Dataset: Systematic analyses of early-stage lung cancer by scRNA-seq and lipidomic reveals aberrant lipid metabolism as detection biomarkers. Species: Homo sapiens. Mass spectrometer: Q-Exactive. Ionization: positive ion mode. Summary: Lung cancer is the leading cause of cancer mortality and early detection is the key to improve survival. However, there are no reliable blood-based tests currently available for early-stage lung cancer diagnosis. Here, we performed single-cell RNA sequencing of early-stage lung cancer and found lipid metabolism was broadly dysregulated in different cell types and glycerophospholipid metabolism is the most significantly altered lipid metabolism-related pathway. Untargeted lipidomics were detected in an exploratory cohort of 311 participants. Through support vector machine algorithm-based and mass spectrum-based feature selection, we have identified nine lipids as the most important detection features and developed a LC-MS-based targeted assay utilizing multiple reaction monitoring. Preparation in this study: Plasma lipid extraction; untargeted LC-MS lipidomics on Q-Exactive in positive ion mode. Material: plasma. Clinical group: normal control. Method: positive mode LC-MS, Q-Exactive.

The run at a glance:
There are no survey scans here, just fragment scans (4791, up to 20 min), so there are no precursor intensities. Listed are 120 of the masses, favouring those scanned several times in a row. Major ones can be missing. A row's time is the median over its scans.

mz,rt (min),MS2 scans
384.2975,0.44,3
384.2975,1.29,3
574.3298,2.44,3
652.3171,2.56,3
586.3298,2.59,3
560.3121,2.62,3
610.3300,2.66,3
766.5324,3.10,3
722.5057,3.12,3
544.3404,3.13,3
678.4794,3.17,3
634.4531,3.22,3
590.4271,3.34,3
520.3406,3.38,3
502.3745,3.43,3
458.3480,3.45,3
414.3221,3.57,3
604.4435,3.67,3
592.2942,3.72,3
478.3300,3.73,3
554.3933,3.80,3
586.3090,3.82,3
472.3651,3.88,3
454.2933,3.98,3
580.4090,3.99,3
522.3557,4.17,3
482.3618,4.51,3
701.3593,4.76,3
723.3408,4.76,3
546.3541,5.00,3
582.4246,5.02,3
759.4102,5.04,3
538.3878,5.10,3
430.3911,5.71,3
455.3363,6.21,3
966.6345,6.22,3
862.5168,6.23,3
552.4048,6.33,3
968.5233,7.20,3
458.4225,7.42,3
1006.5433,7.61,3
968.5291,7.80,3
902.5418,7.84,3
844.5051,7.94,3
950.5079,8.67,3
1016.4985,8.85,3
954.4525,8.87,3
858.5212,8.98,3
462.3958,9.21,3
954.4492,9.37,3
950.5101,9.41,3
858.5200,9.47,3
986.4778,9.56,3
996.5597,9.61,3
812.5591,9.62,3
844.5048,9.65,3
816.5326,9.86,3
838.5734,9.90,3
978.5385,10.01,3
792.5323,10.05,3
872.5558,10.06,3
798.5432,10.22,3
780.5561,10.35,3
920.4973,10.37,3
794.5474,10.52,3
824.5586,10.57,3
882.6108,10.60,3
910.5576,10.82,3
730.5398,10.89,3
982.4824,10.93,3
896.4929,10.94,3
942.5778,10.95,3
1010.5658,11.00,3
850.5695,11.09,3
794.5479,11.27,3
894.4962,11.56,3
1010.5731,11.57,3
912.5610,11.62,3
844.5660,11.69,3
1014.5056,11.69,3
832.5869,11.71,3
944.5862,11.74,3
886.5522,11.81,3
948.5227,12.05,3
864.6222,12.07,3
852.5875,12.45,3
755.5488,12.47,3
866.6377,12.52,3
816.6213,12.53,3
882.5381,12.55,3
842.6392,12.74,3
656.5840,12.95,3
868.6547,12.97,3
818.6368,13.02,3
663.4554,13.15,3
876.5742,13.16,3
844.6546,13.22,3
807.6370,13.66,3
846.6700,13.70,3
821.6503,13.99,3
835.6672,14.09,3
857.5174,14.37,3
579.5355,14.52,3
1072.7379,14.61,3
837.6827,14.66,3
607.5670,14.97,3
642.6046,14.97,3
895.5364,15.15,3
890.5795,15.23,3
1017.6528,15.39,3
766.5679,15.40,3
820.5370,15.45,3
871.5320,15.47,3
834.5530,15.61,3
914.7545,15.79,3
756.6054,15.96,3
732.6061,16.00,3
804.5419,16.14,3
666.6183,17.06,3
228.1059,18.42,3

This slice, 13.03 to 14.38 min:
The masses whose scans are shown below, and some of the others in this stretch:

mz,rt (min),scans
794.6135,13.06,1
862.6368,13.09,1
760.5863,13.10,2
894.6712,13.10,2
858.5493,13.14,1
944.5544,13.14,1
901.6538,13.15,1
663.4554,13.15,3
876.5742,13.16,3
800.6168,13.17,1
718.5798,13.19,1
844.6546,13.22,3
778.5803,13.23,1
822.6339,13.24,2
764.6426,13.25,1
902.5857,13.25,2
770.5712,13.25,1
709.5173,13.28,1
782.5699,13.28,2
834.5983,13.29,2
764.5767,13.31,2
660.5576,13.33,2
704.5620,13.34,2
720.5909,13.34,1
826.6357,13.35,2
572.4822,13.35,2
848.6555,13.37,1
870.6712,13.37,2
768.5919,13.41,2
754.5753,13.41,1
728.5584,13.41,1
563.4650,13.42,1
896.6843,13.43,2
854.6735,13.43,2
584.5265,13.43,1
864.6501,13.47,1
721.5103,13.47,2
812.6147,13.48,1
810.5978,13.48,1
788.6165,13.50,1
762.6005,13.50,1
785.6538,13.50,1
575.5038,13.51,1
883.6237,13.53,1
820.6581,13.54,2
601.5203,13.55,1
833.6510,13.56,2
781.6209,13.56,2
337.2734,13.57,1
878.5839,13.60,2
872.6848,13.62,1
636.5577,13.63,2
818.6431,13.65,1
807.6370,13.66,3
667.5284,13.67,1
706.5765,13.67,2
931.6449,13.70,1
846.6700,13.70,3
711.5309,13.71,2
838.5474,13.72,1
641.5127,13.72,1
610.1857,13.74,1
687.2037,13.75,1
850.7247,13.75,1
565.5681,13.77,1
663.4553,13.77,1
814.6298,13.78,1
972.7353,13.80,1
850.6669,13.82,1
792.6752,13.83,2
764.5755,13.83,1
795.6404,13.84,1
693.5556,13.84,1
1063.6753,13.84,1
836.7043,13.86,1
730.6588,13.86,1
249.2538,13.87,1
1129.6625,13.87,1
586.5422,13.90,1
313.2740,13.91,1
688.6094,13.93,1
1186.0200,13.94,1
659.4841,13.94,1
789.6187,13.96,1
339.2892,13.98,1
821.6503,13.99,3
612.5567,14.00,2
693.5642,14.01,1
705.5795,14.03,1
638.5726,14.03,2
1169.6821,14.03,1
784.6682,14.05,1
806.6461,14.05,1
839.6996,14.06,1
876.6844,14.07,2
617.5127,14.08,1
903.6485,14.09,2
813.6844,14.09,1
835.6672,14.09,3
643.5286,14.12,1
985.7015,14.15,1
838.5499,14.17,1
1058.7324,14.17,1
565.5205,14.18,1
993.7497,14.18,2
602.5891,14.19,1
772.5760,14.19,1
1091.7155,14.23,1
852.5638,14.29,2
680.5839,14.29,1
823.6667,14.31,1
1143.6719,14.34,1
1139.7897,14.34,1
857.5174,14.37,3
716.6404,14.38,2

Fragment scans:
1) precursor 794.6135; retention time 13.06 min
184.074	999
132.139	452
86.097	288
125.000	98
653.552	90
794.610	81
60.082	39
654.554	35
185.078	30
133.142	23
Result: Ion C46H85NO7P+, likely [M+H]+ of C46H84NO7P; structure open. (p = 0.94). Likely class: Glycerophospholipids.
Peaks: m/z 86.097 C5H12N+; m/z 125.000 C2H6O4P+; m/z 132.139 C7H18NO+; m/z 184.074 C5H15NO4P+; m/z 794.610 C46H85NO7P+ (precursor)

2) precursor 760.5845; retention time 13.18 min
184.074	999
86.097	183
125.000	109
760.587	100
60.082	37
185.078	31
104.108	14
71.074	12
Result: PC 34:1, C42H82NO8P, [M+H]+; phosphatidylcholine by its class-specific fragments.
Peaks: m/z 86.097 C5H12N+; m/z 125.000 C2H6O4P+; m/z 184.074 C5H15NO4P+; m/z 760.587 C42H83NO8P+ (precursor)

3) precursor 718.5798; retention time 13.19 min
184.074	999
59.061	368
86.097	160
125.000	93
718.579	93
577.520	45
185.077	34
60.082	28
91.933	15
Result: Level 3: PC O-32:1 | C40H80NO7P | [M+H]+. Sum composition; the individual chains are not resolved.
Peaks: m/z 86.097 C5H12N+; m/z 125.000 C2H6O4P+; m/z 184.074 C5H15NO4P+; m/z 718.579 C40H81NO7P+ (precursor)

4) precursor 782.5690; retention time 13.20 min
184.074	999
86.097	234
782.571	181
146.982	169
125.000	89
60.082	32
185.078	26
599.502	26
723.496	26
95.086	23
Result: The ion is C42H82NNaO8P+. (p = 0.95). Likely class: Glycerophospholipids.
Peaks: m/z 86.097 C5H12N+; m/z 146.982 C2H5NaO4P+; m/z 782.571 C42H82NNaO8P+ (precursor)

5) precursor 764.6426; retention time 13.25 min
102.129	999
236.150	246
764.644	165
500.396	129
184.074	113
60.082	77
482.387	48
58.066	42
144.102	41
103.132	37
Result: Fragments are those of a DGTS or DGTA betaine lipid. Mass fits DGTS 36:2, C46H85NO7, as [M+H]+.
Peaks: m/z 58.066 C3H8N+; m/z 102.129 C6H16N+; m/z 144.102 C7H14NO2+; m/z 236.150 C10H22NO5+; m/z 482.387 C28H52NO5+; m/z 500.396 C28H54NO6+; m/z 764.644 C46H86NO7+ (precursor)

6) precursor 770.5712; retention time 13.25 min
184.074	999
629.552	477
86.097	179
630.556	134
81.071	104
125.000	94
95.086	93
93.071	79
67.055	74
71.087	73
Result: The ion is C43H81NO8P+. (p = 0.99). Likely class: Glycerophospholipids.
Peaks: m/z 67.055 C5H7+; m/z 71.087 C5H11+; m/z 81.071 C6H9+; m/z 86.097 C5H12N+; m/z 93.071 C7H9+; m/z 95.086 C7H11+; m/z 125.000 C2H6O4P+; m/z 184.074 C5H15NO4P+; m/z 629.552 C41H73O4+

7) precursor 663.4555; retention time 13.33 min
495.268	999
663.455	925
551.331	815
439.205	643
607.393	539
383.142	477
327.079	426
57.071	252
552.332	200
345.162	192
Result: Neutral formula C42H63O4P ([M+H]+); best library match Tris(2,4-di-tert-butylphenyl)phosphate, SMILES CC(C)(C)c1ccc(OP(=O)(Oc2ccc(C(C)(C)C)cc2C(C)(C)C)Oc2ccc(C(C)(C)C)cc2C(C)(C)C)c(C(C)(C)C)c1. Isomers are not excluded.
Peaks: m/z 327.079 C18H16O4P+; m/z 383.142 C22H24O4P+; m/z 439.205 C26H32O4P+; m/z 495.268 C30H40O4P+; m/z 551.331 C34H48O4P+; m/z 607.393 C38H56O4P+ (loss of C4H8); m/z 663.455 C42H64O4P+ (precursor)

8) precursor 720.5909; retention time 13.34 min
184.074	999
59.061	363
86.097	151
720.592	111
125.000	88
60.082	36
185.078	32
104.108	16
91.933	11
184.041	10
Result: ether phosphatidylcholine; PC O-32:0; C40H82NO7P; [M+H]+.
Peaks: m/z 86.097 C5H12N+; m/z 125.000 C2H6O4P+; m/z 184.074 C5H15NO4P+; m/z 720.592 C40H83NO7P+ (precursor)

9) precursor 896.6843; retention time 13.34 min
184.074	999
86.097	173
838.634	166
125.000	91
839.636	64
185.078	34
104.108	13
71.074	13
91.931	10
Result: Ion formula probably C51H95NO9P+. This ion alone may not settle the call. (p = 0.52).
Peaks: m/z 86.097 C5H12N+; m/z 125.000 C2H6O4P+; m/z 184.074 C5H15NO4P+; m/z 838.634 C48H89NO8P+ (loss of C3H6O)

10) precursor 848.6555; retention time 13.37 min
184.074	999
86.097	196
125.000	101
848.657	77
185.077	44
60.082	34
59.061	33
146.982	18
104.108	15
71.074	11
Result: [M+H]+ of PC O-42:6, C50H90NO7P (rule-based lipid annotation).
Peaks: m/z 86.097 C5H12N+; m/z 125.000 C2H6O4P+; m/z 184.074 C5H15NO4P+; m/z 848.657 C50H91NO7P+ (precursor)

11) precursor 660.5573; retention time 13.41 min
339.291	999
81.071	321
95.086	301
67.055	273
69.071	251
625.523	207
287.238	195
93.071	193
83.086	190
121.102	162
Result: Fragments are those of a diacylglycerol. Mass fits DG 18:1_20:4, C41H70O5, as [M+NH4]+.
Peaks: m/z 67.055 C5H7+; m/z 69.071 C5H9+; m/z 81.071 C6H9+; m/z 83.086 C6H11+; m/z 93.071 C7H9+; m/z 95.086 C7H11+; m/z 121.102 C9H13+; m/z 287.238 C20H31O+; m/z 339.291 C21H39O3+; m/z 625.523 C41H69O4+ (loss of H2O + NH3)

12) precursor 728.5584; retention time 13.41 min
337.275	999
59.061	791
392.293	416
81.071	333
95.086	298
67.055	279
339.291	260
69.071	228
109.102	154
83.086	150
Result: The ion is C41H79NO7P+. (p = 1.00).
Peaks: m/z 67.055 C5H7+; m/z 69.071 C5H9+; m/z 81.071 C6H9+; m/z 83.086 C6H11+; m/z 95.086 C7H11+; m/z 109.102 C8H13+; m/z 337.275 C21H37O3+; m/z 339.291 C21H39O3+; m/z 392.293 C20H43NO4P+

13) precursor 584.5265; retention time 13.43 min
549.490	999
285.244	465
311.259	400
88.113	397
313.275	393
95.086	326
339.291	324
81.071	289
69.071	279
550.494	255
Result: The ion is C35H70NO5+. (p = 1.00). Likely class: Glycerolipids.
Peaks: m/z 69.071 C5H9+; m/z 81.071 C6H9+; m/z 95.086 C7H11+; m/z 285.244 C17H33O3+; m/z 311.259 C19H35O3+; m/z 313.275 C19H37O3+; m/z 339.291 C21H39O3+; m/z 549.490 C35H65O4+ (loss of H2O + NH3)

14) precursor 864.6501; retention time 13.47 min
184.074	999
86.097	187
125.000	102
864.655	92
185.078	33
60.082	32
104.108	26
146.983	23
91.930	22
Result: Ion C50H91NO8P+, likely [M+H]+ of C50H90NO8P; structure open. (p = 1.00). Likely class: Glycerophospholipids.
Peaks: m/z 86.097 C5H12N+; m/z 125.000 C2H6O4P+; m/z 184.074 C5H15NO4P+; m/z 864.655 C50H91NO8P+ (precursor)

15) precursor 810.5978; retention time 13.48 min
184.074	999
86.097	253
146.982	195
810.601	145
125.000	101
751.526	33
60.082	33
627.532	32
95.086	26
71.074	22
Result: Ion C46H85NO8P+, likely [M+H]+ of C46H84NO8P; structure open. (p = 0.93).
Peaks: m/z 86.097 C5H12N+; m/z 125.000 C2H6O4P+; m/z 184.074 C5H15NO4P+; m/z 810.601 C46H85NO8P+ (precursor)

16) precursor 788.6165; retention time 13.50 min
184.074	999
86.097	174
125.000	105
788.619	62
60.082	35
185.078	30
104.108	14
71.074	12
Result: PC 36:1, C44H86NO8P, [M+H]+; phosphatidylcholine by its class-specific fragments.
Peaks: m/z 86.097 C5H12N+; m/z 125.000 C2H6O4P+; m/z 184.074 C5H15NO4P+; m/z 788.619 C44H87NO8P+ (precursor)

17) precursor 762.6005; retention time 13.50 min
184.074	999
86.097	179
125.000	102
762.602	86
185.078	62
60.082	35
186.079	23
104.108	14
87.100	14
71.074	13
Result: Fragments are those of a phosphatidylcholine. Mass fits PC 34:0, C42H84NO8P, as [M+H]+. Sum composition; the individual chains are not resolved.
Peaks: m/z 86.097 C5H12N+; m/z 125.000 C2H6O4P+; m/z 184.074 C5H15NO4P+; m/z 762.602 C42H85NO8P+ (precursor)

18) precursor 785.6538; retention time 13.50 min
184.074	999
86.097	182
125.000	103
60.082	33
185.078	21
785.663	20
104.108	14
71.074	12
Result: Lipid: SM 40:2;O2 (C45H89N2O6P, [M+H]+).
Peaks: m/z 86.097 C5H12N+; m/z 184.074 C5H15NO4P+; m/z 785.663 C45H90N2O6P+ (precursor)

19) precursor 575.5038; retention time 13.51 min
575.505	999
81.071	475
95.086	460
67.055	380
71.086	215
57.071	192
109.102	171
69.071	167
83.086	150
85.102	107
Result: The ion is C37H67O4+. (p = 1.00). Likely class: Glycerolipids.
Peaks: m/z 57.071 C4H9+; m/z 67.055 C5H7+; m/z 69.071 C5H9+; m/z 71.086 C5H11+; m/z 81.071 C6H9+; m/z 83.086 C6H11+; m/z 85.102 C6H13+; m/z 95.086 C7H11+; m/z 109.102 C8H13+; m/z 575.505 C37H67O4+ (precursor)

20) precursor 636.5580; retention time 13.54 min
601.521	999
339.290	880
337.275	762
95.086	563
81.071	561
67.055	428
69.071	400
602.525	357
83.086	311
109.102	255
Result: DG 18:1_18:2, C39H70O5, [M+NH4]+; diacylglycerol by its class-specific fragments.
Peaks: m/z 67.055 C5H7+; m/z 69.071 C5H9+; m/z 81.071 C6H9+; m/z 83.086 C6H11+; m/z 95.086 C7H11+; m/z 109.102 C8H13+; m/z 337.275 C21H37O3+; m/z 339.290 C21H39O3+; m/z 601.521 C39H69O4+ (loss of H2O + NH3)

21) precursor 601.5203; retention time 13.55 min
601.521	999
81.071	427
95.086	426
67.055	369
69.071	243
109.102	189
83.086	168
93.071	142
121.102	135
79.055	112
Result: Elutes with scan 20, and the two masses fit one molecule, C39H70O5, as [M+NH4]+ there and [M+H-H2O]+ here. So this ion is probably C39H69O4+.
Peaks: m/z 67.055 C5H7+; m/z 69.071 C5H9+; m/z 79.055 C6H7+; m/z 81.071 C6H9+; m/z 83.086 C6H11+; m/z 93.071 C7H9+; m/z 95.086 C7H11+; m/z 109.102 C8H13+; m/z 121.102 C9H13+; m/z 601.521 C39H69O4+ (precursor)

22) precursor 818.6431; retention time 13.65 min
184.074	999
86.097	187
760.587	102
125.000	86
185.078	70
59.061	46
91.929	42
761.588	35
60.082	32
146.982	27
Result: The ion is C47H90NNaO6P+. This ion alone may not settle the call. (p = 0.98).
Peaks: m/z 86.097 C5H12N+

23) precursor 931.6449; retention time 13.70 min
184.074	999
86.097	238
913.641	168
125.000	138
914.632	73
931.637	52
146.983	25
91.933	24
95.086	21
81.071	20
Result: Neutral losses: H2O to 913.641. Low-mass fragments fit 86.097 C5H12N+. Formula: undetermined. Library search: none.

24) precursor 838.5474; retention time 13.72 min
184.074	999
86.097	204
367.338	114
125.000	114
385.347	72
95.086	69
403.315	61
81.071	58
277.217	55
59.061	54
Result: Low-mass fragments fit 95.086 C7H11+, 86.097 C5H12N+, 81.071 C6H9+, 59.061 C2H7N2+. Formula: undetermined. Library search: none.

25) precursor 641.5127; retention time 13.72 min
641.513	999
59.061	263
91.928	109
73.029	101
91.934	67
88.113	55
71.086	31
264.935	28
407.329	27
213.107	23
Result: Ion formula probably C39H70NaO5+. A better scan would help confirm this.

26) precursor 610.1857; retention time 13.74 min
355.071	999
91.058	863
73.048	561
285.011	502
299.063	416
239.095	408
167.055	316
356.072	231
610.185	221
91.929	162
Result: Likely siloxane background ion. (p = 0.95)

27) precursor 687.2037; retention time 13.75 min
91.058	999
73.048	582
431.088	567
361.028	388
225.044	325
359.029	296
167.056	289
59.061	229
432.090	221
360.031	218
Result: Low-mass fragments fit 59.061 C2H7N2+. Formula: undetermined. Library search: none.

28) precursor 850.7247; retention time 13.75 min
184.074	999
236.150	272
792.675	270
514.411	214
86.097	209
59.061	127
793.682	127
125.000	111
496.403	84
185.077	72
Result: Low-mass fragments fit 86.097 C5H12N+, 59.061 C2H7N2+. Formula: undetermined. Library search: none.

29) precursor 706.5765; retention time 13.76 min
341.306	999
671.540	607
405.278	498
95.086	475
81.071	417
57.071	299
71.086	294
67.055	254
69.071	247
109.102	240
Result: Neutral losses: H2O + NH3 to 671.540. Low-mass fragments fit 109.102 C8H13+, 95.086 C7H11+, 81.071 C6H9+, 71.086 C5H11+, 69.071 C5H9+, 67.055 C5H7+, 57.071 C4H9+. Tentative formulas, best first: C39H81NO7P+, score 0.43. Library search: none.

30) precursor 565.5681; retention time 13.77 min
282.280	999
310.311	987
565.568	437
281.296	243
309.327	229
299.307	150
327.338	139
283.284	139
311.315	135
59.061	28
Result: Likely N-[2-(hexadecanoylamino)ethyl]octadecanamide, CCCCCCCCCCCCCCCCCC(=O)NCCNC(=O)CCCCCCCCCCCCCCC or a close isomer (C36H72N2O2, [M+H]+). (p = 0.73). Likely class: Fatty Acyls.
Peaks: m/z 281.296 C18H37N2+; m/z 282.280 C18H36NO+; m/z 299.307 C18H39N2O+; m/z 309.327 C20H41N2+; m/z 310.311 C20H40NO+; m/z 327.338 C20H43N2O+; m/z 565.568 C36H73N2O2+ (precursor)

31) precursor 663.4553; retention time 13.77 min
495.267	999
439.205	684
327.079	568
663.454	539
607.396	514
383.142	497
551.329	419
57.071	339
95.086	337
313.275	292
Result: Likely Tris(2,4-di-tert-butylphenyl)phosphate, CC(C)(C)c1ccc(OP(=O)(Oc2ccc(C(C)(C)C)cc2C(C)(C)C)Oc2ccc(C(C)(C)C)cc2C(C)(C)C)c(C(C)(C)C)c1 or a close isomer (C42H63O4P, [M+H]+). (p = 0.71). Likely class: Organic phosphoric acids and derivatives.
Peaks: m/z 57.071 C4H9+; m/z 95.086 C7H11+; m/z 327.079 C18H16O4P+; m/z 383.142 C22H24O4P+; m/z 439.205 C26H32O4P+; m/z 495.267 C30H40O4P+; m/z 551.329 C34H48O4P+; m/z 607.396 C38H56O4P+ (loss of C4H8); m/z 663.454 C42H64O4P+ (precursor)
Chance of each structure for C42H63O4P [M+H]+: Tris(2,4-di-tert-butylphenyl)phosphate, CC(C)(C)c1ccc(OP(=O)(Oc2ccc(C(C)(C)C)cc2C(C)(C)C)Oc2ccc(C(C)(C)C)cc2C(C)(C)C)c(C(C)(C)C)c1: 39%; other: 61%

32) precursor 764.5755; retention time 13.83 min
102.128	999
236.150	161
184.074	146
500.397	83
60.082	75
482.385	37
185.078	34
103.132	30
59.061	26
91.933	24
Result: Low-mass fragments fit 102.128 C6H16N+, 60.082 C3H10N+. Formula: undetermined. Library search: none.

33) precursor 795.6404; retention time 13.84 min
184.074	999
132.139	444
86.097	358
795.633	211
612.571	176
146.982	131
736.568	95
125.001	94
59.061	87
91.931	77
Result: Ion formula probably C44H89N2NaO6P+. (p = 0.54).
Peaks: m/z 59.061 C2H7N2+; m/z 86.097 C5H12N+; m/z 132.139 C7H18NO+; m/z 736.568 C41H80NNaO6P+ (loss of C3H9N); m/z 795.633 C44H89N2NaO6P+ (precursor)

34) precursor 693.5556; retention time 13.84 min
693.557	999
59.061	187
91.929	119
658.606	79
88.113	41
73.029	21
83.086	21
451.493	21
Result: Low-mass fragments fit 88.113 C5H14N+, 83.086 C6H11+, 73.029 C3H5O2+, 59.061 C2H7N2+. Formula: undetermined. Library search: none.

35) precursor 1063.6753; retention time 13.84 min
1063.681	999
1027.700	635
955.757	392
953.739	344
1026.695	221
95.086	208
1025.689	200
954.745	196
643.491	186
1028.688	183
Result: Neutral losses: HCl to 1027.700. Low-mass fragments fit 95.086 C7H11+. Formula: undetermined. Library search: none.

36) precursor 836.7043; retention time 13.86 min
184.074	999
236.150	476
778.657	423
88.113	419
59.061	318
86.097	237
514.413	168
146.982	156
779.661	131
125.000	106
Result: Low-mass fragments fit 88.113 C5H14N+, 86.097 C5H12N+, 59.061 C2H7N2+. Formula: undetermined. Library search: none.

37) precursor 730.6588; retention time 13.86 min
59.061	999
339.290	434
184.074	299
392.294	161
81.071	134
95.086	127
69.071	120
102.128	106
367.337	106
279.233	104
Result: Low-mass fragments fit 102.128 C6H16N+, 95.086 C7H11+, 81.071 C6H9+, 69.071 C5H9+, 59.061 C2H7N2+. Formula: undetermined. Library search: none.

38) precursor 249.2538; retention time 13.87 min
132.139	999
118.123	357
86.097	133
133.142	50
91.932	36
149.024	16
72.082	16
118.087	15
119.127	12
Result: Low-mass fragments fit 132.139 C7H18NO+, 118.123 C6H16NO+. Formula: undetermined. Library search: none.

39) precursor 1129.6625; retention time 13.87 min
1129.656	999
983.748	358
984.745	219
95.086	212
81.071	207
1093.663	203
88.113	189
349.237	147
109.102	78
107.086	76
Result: Low-mass fragments fit 107.086 C8H11+, 95.086 C7H11+, 88.113 C5H14N+, 81.071 C6H9+. Formula: undetermined. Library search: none.

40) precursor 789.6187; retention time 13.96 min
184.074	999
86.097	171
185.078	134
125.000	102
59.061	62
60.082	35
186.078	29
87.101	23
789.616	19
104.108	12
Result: Low-mass fragments fit 86.097 C5H12N+, 59.061 C2H7N2+. Formula: undetermined. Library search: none.

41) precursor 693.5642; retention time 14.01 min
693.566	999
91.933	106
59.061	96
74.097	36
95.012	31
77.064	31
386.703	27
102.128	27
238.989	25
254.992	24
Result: The ion is C40H78NaO7+. This ion alone may not settle the call.

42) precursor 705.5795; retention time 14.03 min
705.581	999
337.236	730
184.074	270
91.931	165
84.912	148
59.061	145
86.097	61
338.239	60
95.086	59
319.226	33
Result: Low-mass fragments fit 95.086 C7H11+, 86.097 C5H12N+, 59.061 C2H7N2+. Formula: undetermined. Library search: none.

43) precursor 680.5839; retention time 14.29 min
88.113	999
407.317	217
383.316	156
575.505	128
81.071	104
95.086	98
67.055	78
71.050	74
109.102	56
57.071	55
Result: Ion formula probably C41H78NO6+. (p = 0.84). Likely class: Glycerolipids. A better scan would help confirm this.
Peaks: m/z 57.071 C4H9+; m/z 67.055 C5H7+; m/z 71.050 C4H7O+; m/z 81.071 C6H9+; m/z 95.086 C7H11+; m/z 109.102 C8H13+; m/z 383.316 C23H43O4+; m/z 407.317 C25H43O4+; m/z 575.505 C37H67O4+

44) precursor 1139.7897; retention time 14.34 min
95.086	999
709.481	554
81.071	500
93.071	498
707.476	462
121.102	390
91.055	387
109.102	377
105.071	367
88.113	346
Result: Ion formula probably C60H115O17S+. (p = 0.64).
Peaks: m/z 81.071 C6H9+; m/z 91.055 C7H7+; m/z 93.071 C7H9+; m/z 95.086 C7H11+; m/z 105.071 C8H9+; m/z 109.102 C8H13+; m/z 121.102 C9H13+; m/z 707.476 C37H71O10S+; m/z 709.481 C36H69O13+

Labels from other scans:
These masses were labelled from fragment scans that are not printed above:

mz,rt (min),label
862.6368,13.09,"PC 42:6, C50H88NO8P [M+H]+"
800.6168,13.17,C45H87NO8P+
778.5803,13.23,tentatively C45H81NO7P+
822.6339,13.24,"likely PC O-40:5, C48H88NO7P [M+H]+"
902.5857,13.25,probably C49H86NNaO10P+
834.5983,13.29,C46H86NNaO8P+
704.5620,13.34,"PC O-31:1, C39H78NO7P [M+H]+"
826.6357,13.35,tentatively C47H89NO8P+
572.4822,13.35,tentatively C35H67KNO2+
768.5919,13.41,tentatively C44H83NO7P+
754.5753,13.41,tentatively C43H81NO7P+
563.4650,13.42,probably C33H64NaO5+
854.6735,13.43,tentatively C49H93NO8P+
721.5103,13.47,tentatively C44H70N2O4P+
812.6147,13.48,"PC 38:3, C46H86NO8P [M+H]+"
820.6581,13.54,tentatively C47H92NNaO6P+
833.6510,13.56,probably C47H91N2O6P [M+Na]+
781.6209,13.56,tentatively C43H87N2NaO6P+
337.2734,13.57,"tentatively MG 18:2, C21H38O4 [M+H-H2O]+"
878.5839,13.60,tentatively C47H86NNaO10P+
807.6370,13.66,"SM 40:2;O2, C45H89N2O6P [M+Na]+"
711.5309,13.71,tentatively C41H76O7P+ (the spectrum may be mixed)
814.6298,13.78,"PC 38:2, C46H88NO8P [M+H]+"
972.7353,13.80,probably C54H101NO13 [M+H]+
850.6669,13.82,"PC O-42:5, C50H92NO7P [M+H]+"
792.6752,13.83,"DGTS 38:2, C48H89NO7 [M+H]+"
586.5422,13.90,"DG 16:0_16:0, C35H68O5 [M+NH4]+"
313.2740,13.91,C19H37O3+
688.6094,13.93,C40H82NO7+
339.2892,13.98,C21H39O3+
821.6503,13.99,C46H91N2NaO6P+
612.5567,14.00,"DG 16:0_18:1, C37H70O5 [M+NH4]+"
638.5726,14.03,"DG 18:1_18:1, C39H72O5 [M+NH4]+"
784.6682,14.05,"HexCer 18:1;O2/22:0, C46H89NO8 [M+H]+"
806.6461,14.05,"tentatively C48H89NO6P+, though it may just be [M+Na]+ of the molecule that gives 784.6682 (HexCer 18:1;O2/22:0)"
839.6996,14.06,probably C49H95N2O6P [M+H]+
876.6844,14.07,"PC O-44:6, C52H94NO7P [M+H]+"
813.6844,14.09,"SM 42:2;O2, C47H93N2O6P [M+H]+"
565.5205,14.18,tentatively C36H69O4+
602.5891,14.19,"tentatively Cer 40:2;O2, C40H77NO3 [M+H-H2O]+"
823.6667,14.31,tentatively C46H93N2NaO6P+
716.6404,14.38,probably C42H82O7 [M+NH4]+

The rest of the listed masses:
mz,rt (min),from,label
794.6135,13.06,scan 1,probably C46H84NO7P [M+H]+
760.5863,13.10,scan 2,"PC 34:1, C42H82NO8P [M+H]+"
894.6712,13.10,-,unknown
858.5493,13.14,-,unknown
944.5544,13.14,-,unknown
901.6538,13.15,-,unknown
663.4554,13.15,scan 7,"putatively Tris(2,4-di-tert-butylphenyl)phosphate, C42H63O4P [M+H]+, usually a lab contaminant"
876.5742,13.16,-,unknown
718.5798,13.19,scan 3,"PC O-32:1, C40H80NO7P [M+H]+"
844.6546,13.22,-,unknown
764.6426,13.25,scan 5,"DGTS 36:2, C46H85NO7 [M+H]+"
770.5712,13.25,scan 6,C43H81NO8P+
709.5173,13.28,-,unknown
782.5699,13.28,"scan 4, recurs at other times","C42H82NNaO8P+ (perhaps background, or a peak's tail)"
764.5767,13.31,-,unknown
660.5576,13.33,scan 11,"DG 18:1_20:4, C41H70O5 [M+NH4]+"
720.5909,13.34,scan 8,"PC O-32:0, C40H82NO7P [M+H]+"
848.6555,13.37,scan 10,"PC O-42:6, C50H90NO7P [M+H]+"
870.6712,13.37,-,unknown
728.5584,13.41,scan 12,C41H79NO7P+
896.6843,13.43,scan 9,tentatively C51H95NO9P+
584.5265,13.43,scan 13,C35H70NO5+
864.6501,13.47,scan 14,probably C50H90NO8P [M+H]+
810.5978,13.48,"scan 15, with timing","probably C46H84NO8P [M+H]+, though it may just be [M+Na]+ of the molecule that gives 788.6165 (PC 36:1)"
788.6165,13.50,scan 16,"PC 36:1, C44H86NO8P [M+H]+"
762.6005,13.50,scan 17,"PC 34:0, C42H84NO8P [M+H]+"
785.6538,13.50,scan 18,"SM 40:2;O2, C45H89N2O6P [M+H]+"
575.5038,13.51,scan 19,C37H67O4+
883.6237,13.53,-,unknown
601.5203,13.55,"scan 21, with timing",probably [M+H-H2O]+ of the molecule that gives 636.5577 (DG 18:1_18:2)
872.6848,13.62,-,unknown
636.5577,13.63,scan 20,"DG 18:1_18:2, C39H70O5 [M+NH4]+"
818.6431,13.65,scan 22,probably C47H90NNaO6P+
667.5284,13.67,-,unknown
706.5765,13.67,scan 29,unknown
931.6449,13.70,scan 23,unknown
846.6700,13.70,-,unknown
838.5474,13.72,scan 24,unknown
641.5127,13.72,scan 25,tentatively C39H70NaO5+
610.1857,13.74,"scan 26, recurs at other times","probably a siloxane background ion (perhaps background, or a peak's tail)"
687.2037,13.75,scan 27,unknown
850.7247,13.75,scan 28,unknown
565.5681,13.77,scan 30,"likely N-[2-(hexadecanoylamino)ethyl]octadecanamide or an isomer, C36H72N2O2 [M+H]+, usually a lab contaminant"
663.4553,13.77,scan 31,"likely Tris(2,4-di-tert-butylphenyl)phosphate or an isomer, C42H63O4P [M+H]+, usually a lab contaminant"
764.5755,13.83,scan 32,unknown
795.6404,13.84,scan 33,tentatively C44H89N2NaO6P+
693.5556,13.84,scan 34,unknown
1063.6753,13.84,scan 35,unknown
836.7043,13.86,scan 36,unknown
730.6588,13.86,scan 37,unknown
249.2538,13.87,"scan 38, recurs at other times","unknown (perhaps background, or a peak's tail)"
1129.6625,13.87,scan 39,unknown
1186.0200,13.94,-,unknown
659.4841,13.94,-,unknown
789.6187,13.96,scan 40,unknown
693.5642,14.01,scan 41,probably C40H78NaO7+
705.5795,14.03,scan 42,unknown
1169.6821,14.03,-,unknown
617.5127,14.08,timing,probably [M+Na]+ of the molecule that gives 612.5567 (DG 16:0_18:1)
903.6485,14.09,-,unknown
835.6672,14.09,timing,probably [M+Na]+ of the molecule that gives 813.6844 (SM 42:2;O2)
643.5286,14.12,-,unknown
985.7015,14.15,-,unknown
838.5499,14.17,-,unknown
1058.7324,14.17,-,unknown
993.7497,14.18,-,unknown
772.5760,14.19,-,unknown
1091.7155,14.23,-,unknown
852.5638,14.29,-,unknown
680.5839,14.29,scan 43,tentatively C41H78NO6+
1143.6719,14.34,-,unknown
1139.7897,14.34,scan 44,tentatively C60H115O17S+
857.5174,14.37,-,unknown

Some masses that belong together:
- At 13.63 min, 2 masses probably come from one molecule, DG 18:1_18:2 (C39H70O5): 636.5577 [M+NH4]+ and 601.5203 [M+H-H2O]+.
- At 14.00 min, 2 masses probably come from one molecule, DG 16:0_18:1 (C37H70O5): 612.5567 [M+NH4]+ and 617.5127 [M+Na]+.
- At 14.09 min, 2 masses probably come from one molecule, SM 42:2;O2 (C47H93N2O6P): 813.6844 [M+H]+ and 835.6672 [M+Na]+.